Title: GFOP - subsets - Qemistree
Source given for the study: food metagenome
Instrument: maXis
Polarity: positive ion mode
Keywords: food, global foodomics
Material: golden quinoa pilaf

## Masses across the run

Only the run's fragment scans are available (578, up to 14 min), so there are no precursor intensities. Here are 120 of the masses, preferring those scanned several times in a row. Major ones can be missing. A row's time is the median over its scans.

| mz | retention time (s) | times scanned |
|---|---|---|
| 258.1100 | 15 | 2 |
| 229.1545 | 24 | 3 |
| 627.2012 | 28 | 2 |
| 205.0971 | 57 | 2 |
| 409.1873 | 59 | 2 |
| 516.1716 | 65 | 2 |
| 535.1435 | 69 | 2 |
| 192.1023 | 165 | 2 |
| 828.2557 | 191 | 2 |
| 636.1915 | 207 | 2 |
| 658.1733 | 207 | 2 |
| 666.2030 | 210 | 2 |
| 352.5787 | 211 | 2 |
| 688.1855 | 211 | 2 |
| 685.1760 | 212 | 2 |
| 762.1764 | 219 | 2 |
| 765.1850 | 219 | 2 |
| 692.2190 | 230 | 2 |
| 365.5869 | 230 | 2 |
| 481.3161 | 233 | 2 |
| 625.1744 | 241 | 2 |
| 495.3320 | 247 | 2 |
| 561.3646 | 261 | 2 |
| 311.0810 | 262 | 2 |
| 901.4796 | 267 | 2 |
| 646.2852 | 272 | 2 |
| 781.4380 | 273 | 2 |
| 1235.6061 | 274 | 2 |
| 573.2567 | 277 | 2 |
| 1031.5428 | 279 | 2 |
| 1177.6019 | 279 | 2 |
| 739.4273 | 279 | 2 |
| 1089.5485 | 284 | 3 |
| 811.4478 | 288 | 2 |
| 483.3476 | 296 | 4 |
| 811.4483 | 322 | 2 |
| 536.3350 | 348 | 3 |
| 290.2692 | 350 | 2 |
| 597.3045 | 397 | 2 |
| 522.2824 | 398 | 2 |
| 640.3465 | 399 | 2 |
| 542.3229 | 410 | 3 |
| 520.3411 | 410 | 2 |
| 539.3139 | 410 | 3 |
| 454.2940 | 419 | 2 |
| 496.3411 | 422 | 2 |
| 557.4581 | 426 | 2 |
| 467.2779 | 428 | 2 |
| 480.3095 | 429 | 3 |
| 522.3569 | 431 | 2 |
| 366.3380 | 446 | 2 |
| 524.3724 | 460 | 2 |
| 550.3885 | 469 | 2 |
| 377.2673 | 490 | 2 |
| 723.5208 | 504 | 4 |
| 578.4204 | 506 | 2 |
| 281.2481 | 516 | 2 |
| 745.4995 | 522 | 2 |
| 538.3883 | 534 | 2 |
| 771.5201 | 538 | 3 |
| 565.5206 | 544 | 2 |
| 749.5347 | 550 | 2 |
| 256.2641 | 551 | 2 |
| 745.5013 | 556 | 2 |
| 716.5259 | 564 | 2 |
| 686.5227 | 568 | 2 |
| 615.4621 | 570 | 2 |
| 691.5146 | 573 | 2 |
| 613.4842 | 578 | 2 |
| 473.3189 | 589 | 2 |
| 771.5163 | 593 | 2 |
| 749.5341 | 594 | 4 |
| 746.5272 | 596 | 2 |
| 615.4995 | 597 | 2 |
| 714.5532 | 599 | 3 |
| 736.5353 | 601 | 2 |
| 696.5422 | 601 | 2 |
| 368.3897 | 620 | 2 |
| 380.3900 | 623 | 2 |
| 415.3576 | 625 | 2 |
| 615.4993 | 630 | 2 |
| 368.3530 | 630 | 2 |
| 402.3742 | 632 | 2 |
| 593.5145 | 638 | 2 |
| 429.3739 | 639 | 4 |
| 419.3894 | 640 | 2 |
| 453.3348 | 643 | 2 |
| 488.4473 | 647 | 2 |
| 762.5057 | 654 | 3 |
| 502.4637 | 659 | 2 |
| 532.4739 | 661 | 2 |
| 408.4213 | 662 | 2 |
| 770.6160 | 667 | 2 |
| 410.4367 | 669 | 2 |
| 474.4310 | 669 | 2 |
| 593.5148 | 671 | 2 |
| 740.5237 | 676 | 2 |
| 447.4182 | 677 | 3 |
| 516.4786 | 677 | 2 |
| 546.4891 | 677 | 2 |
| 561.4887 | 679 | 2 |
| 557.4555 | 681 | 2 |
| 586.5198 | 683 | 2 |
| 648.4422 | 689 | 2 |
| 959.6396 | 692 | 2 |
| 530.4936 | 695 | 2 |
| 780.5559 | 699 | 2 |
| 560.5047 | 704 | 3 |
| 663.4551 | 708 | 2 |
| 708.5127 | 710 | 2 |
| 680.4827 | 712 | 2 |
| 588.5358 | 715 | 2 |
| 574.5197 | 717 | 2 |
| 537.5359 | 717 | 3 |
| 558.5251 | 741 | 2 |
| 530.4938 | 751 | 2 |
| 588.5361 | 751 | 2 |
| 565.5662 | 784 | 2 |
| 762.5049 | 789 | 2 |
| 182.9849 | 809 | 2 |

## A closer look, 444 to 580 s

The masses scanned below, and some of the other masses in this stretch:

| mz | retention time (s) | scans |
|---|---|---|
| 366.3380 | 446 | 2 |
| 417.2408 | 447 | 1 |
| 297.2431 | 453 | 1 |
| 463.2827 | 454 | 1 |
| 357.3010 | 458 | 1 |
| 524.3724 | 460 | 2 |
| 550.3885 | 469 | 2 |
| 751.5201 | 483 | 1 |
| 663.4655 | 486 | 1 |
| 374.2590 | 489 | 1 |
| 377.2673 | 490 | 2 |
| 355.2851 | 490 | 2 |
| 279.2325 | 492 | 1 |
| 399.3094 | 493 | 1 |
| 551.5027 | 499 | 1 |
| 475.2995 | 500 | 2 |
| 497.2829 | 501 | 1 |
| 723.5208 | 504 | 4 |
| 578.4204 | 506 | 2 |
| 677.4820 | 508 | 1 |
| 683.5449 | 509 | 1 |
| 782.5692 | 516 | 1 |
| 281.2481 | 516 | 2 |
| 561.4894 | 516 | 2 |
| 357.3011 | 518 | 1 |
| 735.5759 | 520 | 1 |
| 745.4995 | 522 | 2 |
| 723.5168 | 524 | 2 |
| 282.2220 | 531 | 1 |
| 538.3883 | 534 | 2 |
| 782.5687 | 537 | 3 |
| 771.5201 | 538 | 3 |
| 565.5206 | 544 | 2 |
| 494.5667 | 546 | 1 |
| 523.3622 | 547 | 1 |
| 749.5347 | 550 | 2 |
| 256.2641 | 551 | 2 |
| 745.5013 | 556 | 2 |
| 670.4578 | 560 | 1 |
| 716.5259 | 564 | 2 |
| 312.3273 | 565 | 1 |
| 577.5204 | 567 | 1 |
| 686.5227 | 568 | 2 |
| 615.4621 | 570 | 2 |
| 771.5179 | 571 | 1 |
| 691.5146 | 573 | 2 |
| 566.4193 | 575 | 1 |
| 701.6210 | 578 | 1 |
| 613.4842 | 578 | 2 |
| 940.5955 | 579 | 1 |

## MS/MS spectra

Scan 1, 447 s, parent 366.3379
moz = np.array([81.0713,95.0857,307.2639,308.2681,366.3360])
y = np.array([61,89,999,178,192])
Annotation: C23H44NO2+; most likely C23H44NO2 as [M]+. No structure assigned.
Annotated peaks: 366.3360 = precursor; 307.2639 = C20H35O2+ loss of C3H9N; 95.0857 = C7H11+

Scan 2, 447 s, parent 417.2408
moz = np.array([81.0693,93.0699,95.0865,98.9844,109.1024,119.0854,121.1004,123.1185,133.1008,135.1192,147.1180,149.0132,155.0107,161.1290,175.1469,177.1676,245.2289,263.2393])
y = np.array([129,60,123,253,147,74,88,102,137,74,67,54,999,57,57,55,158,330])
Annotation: Fragments with one fitting formula: 161.1290 C7H17N2O2+, 133.1008 C10H13+, 119.0854 C9H11+, 93.0699 C7H9+, 81.0693 C6H9+. Formula: undetermined. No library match.

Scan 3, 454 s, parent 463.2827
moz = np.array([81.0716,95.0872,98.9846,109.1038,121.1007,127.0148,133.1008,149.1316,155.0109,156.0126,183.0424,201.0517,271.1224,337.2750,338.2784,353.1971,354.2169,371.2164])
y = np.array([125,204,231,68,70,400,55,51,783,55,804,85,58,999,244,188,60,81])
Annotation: Tentatively CCCCCC=CCC=CCCCCCCCC(=O)OCC(O)COP(=O)(O)OCC or a related isomer (C23H43O7P, [M+H]+).
Possible structures for C23H43O7P [M+H]+ (probability): CCCCCC=CCC=CCCCCCCCC(=O)OCC(O)COP(=O)(O)OCC, p=0.41; CCCCCC=CCC=CCCCCCCCC(=O)OC(CO)COP(=O)(O)OCC (in silico), p=0.05; other, p=0.54
Annotated peaks: 337.2750 = C21H37O3+; 201.0517 = C5H14O6P+; 183.0424 = C5H12O5P+; 155.0109 = C3H8O5P+; 133.1008 = C10H13+; 127.0148 = C2H8O4P+; 121.1007 = C9H13+; 98.9846 = H4O4P+

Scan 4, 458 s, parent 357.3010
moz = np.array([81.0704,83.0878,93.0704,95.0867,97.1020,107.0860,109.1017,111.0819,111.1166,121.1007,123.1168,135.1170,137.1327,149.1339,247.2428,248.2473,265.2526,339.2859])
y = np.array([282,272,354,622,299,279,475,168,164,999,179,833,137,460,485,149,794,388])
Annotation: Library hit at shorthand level: MG 18:1 | C21H40O4 | [M+H]+.
Annotated peaks: 265.2526 = C18H33O+ loss of C3H8O3; 247.2428 = C18H31+; 137.1327 = C10H17+; 135.1170 = C10H15+; 123.1168 = C9H15+; 121.1007 = C9H13+; 111.1166 = C8H15+; 109.1017 = C8H13+; 107.0860 = C8H11+; 97.1020 = C7H13+; 93.0704 = C7H9+; 81.0704 = C6H9+

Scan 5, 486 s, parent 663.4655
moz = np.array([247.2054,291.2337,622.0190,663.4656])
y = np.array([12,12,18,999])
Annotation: Ion formula C33H68NaO11+; adduct and structure open. Another ion of the same compound would help confirm this.

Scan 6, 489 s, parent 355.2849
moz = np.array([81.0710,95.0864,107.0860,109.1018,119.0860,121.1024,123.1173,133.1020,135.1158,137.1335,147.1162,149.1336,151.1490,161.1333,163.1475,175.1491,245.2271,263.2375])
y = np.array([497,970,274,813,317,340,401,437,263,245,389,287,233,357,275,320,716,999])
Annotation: C21H39O4+; most likely C21H38O4 as [M+H]+. No structure assigned.
Annotated peaks: 263.2375 = C18H31O+ loss of C3H8O3; 245.2271 = C18H29+; 175.1491 = C13H19+; 163.1475 = C12H19+; 161.1333 = C12H17+; 151.1490 = C11H19+; 149.1336 = C11H17+; 147.1162 = C11H15+; 137.1335 = C10H17+; 133.1020 = C10H13+; 123.1173 = C9H15+; 119.0860 = C9H11+; 109.1018 = C8H13+; 107.0860 = C8H11+; 95.0864 = C7H11+; 81.0710 = C6H9+

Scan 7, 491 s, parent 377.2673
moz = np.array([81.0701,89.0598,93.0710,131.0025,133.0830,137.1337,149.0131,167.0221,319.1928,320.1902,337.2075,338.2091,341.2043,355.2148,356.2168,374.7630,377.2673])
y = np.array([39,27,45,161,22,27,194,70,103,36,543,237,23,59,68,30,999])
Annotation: Appears at about the same time as scan 6, and together they fit one molecule, C21H38O4, as [M+H]+ there and [M+Na]+ here. So this ion is probably C21H38NaO4+.

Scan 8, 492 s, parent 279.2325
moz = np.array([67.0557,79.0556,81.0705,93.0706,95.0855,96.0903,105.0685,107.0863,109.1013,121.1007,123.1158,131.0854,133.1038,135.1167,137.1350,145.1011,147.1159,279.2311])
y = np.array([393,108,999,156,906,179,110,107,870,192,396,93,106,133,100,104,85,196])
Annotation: Likely the lipid FA 18:3 (C18H30O2, [M+H]+).
Annotated peaks: 279.2311 = precursor; 145.1011 = C11H13+; 135.1167 = C10H15+; 131.0854 = C10H11+; 121.1007 = C9H13+; 109.1013 = C8H13+; 107.0863 = C8H11+; 95.0855 = C7H11+; 93.0706 = C7H9+; 81.0705 = C6H9+

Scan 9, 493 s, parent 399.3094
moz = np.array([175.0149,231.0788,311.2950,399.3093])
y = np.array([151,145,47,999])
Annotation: Best ion formula, uncertain: C23H43O5+. May be an in-source fragment.

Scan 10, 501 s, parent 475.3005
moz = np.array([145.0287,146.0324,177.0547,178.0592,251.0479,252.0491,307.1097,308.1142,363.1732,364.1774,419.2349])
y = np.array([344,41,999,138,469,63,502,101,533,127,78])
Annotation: Best ion formula, uncertain: C28H44O4P+.

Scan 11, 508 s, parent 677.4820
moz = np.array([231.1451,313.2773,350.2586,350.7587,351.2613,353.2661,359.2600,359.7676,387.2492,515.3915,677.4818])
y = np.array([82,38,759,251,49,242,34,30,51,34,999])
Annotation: C34H70NaO11+; most likely C34H70O11 as [M+Na]+. No structure assigned. Another ion of the same compound would help confirm this.
Annotated peaks: 677.4818 = precursor; 515.3915 = C27H56NaO7+; 359.2600 = C23H35O3+; 353.2661 = C19H38NaO4+

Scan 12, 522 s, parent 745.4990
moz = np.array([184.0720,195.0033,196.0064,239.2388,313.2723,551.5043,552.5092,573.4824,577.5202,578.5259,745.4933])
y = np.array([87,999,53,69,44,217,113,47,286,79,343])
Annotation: C38H75O10P, [M+Na]+: PG 16:0_16:0 or an isomer (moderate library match).
Annotated peaks: 745.4933 = precursor; 551.5043 = C35H67O4+; 195.0033 = C3H9NaO6P+

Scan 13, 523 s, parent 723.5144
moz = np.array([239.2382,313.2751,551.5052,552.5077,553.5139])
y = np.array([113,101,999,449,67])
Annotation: Appears at about the same time as scan 12, and the two masses fit one molecule, C38H75O10P, as [M+Na]+ there and [M+H]+ here. So this ion is probably C38H76O10P+.
Annotated peaks: 551.5052 = C35H67O4+; 313.2751 = C19H37O3+; 239.2382 = C16H31O+

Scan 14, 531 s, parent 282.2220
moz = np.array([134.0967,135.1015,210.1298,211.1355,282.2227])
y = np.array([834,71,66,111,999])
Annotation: Tentatively N-phenyl-4-(2,4,4-trimethylpentan-2-yl)aniline, CC(C)(C)CC(C)(C)c1ccc(Nc2ccccc2)cc1 (C20H27N, [M+H]+).
Possible structures for C20H27N [M+H]+ (probability): N-phenyl-4-(2,4,4-trimethylpentan-2-yl)aniline, CC(C)(C)CC(C)(C)c1ccc(Nc2ccccc2)cc1, p=0.58; DBDPA, CC(C)(C)c1ccc(Nc2ccc(C(C)(C)C)cc2)cc1, p=0.10; 4-(2-methylheptan-2-yl)-N-phenylaniline, CCCCCC(C)(C)c1ccc(Nc2ccccc2)cc1, p=0.06; other, p=0.26
Annotated peaks: 282.2227 = precursor; 211.1355 = C15H17N+•; 134.0967 = C9H12N+

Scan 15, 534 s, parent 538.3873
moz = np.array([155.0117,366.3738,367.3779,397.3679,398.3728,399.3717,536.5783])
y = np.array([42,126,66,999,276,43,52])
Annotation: lysophosphatidylethanolamine; LPE 22:0; C27H56NO7P; [M+H]+.
Annotated peaks: 397.3679 = C25H49O3+; 366.3738 = C24H48NO+

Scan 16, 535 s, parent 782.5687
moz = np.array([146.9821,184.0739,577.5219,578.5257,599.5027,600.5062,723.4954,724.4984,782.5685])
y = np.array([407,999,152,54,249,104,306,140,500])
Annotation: Ion formula C42H82NNaO8P+; adduct and structure open.
Annotated peaks: 782.5685 = precursor; 723.4954 = C39H73NaO8P+ loss of C3H9N; 146.9821 = C2H5NaO4P+

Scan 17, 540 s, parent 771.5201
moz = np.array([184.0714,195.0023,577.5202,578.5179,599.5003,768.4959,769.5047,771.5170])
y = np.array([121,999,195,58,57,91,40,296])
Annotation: C40H77NaO10P+; most likely C40H77O10P as [M+Na]+. No structure assigned. Likely class: Glycerophospholipids.
Annotated peaks: 771.5170 = precursor; 599.5003 = C37H68NaO4+; 577.5202 = C37H69O4+; 195.0023 = C3H9NaO6P+

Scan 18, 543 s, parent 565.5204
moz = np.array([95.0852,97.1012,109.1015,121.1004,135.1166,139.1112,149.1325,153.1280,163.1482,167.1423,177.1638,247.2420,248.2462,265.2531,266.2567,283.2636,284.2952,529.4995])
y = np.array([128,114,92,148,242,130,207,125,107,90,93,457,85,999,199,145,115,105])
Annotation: Ion formula C36H69O4+; adduct and structure open.
Annotated peaks: 529.4995 = C36H65O2+ loss of 2 H2O; 283.2636 = C18H35O2+; 265.2531 = C18H33O+; 247.2420 = C18H31+; 177.1638 = C13H21+; 167.1423 = C11H19O+; 163.1482 = C12H19+; 153.1280 = C10H17O+; 149.1325 = C11H17+; 139.1112 = C9H15O+; 135.1166 = C10H15+; 121.1004 = C9H13+; 109.1015 = C8H13+; 97.1012 = C7H13+; 95.0852 = C7H11+

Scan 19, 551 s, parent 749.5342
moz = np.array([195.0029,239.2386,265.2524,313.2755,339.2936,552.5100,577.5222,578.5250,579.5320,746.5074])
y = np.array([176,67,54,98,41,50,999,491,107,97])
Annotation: Best ion formula, uncertain: C40H78O10P+.
Annotated peaks: 577.5222 = C37H69O4+; 313.2755 = C19H37O3+; 265.2524 = C18H33O+

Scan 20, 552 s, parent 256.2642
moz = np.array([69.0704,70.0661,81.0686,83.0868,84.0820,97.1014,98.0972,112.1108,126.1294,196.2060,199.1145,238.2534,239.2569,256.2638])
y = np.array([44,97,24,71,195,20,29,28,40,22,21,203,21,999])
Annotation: Ion formula C16H34NO+; adduct and structure open. This scan alone may not settle the call.

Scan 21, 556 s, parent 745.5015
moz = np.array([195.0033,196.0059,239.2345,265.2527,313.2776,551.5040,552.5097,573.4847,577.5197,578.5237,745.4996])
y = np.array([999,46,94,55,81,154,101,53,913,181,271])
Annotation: Best ion formula, uncertain: C38H75NaO10P+.
Annotated peaks: 745.4996 = precursor; 573.4847 = C35H66NaO4+; 265.2527 = C18H33O+; 195.0033 = C3H9NaO6P+

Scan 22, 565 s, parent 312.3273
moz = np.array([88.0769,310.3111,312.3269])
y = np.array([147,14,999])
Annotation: Ion formula C20H42NO+; adduct and structure open. This scan alone may not settle the call.

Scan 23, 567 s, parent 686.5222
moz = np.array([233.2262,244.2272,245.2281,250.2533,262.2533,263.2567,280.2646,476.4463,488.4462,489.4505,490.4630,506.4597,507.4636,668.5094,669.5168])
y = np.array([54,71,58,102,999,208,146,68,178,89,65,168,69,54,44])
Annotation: A weak lead: HexCer 32:2;O3, C38H71NO9, [M+H]+.
Annotated peaks: 668.5094 = C38H70NO8+ loss of H2O; 506.4597 = C32H60NO3+; 490.4630 = C32H60NO2+; 488.4462 = C32H58NO2+; 476.4463 = C31H58NO2+; 280.2646 = C18H34NO+; 262.2533 = C18H32N+; 250.2533 = C17H32N+; 244.2272 = C14H30NO2+; 233.2262 = C17H29+

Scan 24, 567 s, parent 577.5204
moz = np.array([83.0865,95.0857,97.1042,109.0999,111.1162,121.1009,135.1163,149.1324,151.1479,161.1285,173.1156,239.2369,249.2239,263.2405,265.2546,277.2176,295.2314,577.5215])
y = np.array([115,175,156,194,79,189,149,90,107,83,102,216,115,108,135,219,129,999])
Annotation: Ion formula C37H69O4+; adduct and structure open.
Annotated peaks: 577.5215 = precursor; 277.2176 = C18H29O2+; 239.2369 = C16H31O+; 151.1479 = C11H19+; 149.1324 = C11H17+; 135.1163 = C10H15+; 121.1009 = C9H13+; 111.1162 = C8H15+; 95.0857 = C7H11+; 83.0865 = C6H11+

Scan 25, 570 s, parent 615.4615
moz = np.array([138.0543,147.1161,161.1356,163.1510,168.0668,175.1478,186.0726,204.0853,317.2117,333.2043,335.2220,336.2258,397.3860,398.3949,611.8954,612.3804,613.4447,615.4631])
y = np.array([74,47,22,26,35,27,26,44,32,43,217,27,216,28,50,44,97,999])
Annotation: Best ion formula, uncertain: C36H64NaO6+.

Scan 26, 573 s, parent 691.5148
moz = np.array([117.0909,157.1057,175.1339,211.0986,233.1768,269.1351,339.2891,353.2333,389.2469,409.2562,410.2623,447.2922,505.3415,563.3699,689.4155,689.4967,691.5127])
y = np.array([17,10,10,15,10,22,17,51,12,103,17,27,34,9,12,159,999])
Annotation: Best ion formula, uncertain: C39H72NaO8+. This scan alone may not settle the call.
Annotated peaks: 691.5127 = precursor; 447.2922 = C21H44NaO8+; 409.2562 = C21H38NaO6+; 353.2333 = C20H33O5+; 339.2891 = C21H39O3+; 269.1351 = C12H22NaO5+; 175.1339 = C9H19O3+; 117.0909 = C6H13O2+

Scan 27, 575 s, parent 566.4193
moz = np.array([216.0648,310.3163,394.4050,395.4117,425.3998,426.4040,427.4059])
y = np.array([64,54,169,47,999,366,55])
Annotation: LPE 24:0, C29H60NO7P, [M+H]+; lysophosphatidylethanolamine by its class-specific fragments. The spectrum gives chain length, not branching or attachment site.
Annotated peaks: 425.3998 = C27H53O3+; 394.4050 = C26H52NO+

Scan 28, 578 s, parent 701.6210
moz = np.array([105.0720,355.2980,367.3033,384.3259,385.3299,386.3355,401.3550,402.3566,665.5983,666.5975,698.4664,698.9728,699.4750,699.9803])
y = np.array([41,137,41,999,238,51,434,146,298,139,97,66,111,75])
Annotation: Best ion formula, uncertain: C44H81N2O4+.
Possible structures for C44H80N2O4 [M+H]+ (probability): CCCCCCC(O)CCCCCCCCCCC(=O)NCc1cccc(CNC(=O)CCCCCCCCCCC(O)CCCCCC)c1, p=0.28; CCCCCCC(O)CCCCCCCCCCC(=O)NCc1ccc(CNC(=O)CCCCCCCCCCC(O)CCCCCC)cc1, p=0.17; CCCCCCCC(O)CCCCCCCCCC(=O)NCc1cccc(CNC(=O)CCCCCCCCCC(O)CCCCCCC)c1, p=0.03; other, p=0.52
Annotated peaks: 665.5983 = C44H77N2O2+ loss of 2 H2O; 401.3550 = C26H45N2O+; 384.3259 = C26H42NO+

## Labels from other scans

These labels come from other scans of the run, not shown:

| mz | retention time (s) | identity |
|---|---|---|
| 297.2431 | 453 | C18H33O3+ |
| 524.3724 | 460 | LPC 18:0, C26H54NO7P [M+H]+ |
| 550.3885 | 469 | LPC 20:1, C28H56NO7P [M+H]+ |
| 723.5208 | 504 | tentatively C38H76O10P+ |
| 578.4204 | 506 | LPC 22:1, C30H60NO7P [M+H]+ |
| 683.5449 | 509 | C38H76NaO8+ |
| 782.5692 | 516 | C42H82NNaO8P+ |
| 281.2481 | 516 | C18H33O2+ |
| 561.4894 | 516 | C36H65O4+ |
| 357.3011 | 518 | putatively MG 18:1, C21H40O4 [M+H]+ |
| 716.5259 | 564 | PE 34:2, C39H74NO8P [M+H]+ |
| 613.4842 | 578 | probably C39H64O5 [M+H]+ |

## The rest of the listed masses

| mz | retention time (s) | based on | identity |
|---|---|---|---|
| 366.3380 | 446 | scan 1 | probably C23H44NO2 [M]+ |
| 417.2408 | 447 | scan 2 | unlabelled |
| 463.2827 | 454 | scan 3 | tentatively CCCCCC=CCC=CCCCCCCCC(=O)OCC(O)COP(=O)(O)OCC or an isomer, C23H43O7P [M+H]+ |
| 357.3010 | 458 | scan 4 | putatively MG 18:1, C21H40O4 [M+H]+ |
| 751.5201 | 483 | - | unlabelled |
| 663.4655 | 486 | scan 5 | probably C33H68NaO11+ |
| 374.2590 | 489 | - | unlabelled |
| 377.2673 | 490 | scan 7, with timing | probably [M+Na]+ of the molecule that gives 355.2851 (C21H38O4) |
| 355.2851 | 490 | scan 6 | probably C21H38O4 [M+H]+ |
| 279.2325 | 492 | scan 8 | likely FA 18:3, C18H30O2 [M+H]+ |
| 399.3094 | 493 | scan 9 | tentatively C23H43O5+ |
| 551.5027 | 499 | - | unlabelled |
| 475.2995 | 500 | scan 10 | tentatively C28H44O4P+ |
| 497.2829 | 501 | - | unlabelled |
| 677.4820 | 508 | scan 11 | probably C34H70O11 [M+Na]+ |
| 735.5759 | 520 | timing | probably [2M+Na]+ of the molecule that gives 357.3011 (putatively MG 18:1) |
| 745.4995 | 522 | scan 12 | tentatively PG 16:0_16:0 or an isomer, C38H75O10P [M+Na]+ |
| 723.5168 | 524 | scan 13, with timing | probably [M+H]+ of the molecule that gives 745.4995 (tentatively PG 16:0_16:0 or an isomer) |
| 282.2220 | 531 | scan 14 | tentatively N-phenyl-4-(2,4,4-trimethylpentan-2-yl)aniline, C20H27N [M+H]+, usually a lab contaminant |
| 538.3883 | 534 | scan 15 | LPE 22:0, C27H56NO7P [M+H]+ |
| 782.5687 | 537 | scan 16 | C42H82NNaO8P+ |
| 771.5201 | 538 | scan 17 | probably C40H77O10P [M+Na]+ |
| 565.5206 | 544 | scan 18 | C36H69O4+ |
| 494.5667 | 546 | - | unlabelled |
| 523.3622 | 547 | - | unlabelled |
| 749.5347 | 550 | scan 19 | tentatively C40H78O10P+ |
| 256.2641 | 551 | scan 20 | probably C16H34NO+ |
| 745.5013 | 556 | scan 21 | tentatively C38H75NaO10P+ |
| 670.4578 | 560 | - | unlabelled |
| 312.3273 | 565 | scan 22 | probably C20H42NO+ |
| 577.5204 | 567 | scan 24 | C37H69O4+ |
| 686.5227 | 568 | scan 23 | tentatively HexCer 32:2;O3, C38H71NO9 [M+H]+ |
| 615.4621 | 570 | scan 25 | tentatively C36H64NaO6+ |
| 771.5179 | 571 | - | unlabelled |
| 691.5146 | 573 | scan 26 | tentatively C39H72NaO8+ |
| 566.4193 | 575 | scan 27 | LPE 24:0, C29H60NO7P [M+H]+ |
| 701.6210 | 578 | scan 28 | tentatively C44H81N2O4+ |
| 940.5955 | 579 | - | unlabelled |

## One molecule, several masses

- At 490 s, 2 masses probably come from one molecule, C21H38O4: 355.2851 [M+H]+ and 377.2673 [M+Na]+.
- At 518 s, 2 masses probably come from one molecule, putatively MG 18:1 (C21H40O4): 357.3011 [M+H]+ and 735.5759 [2M+Na]+.
- At 522 s, 2 masses probably come from one molecule, tentatively PG 16:0_16:0 or an isomer (C38H75O10P): 745.4995 [M+Na]+ and 723.5168 [M+H]+.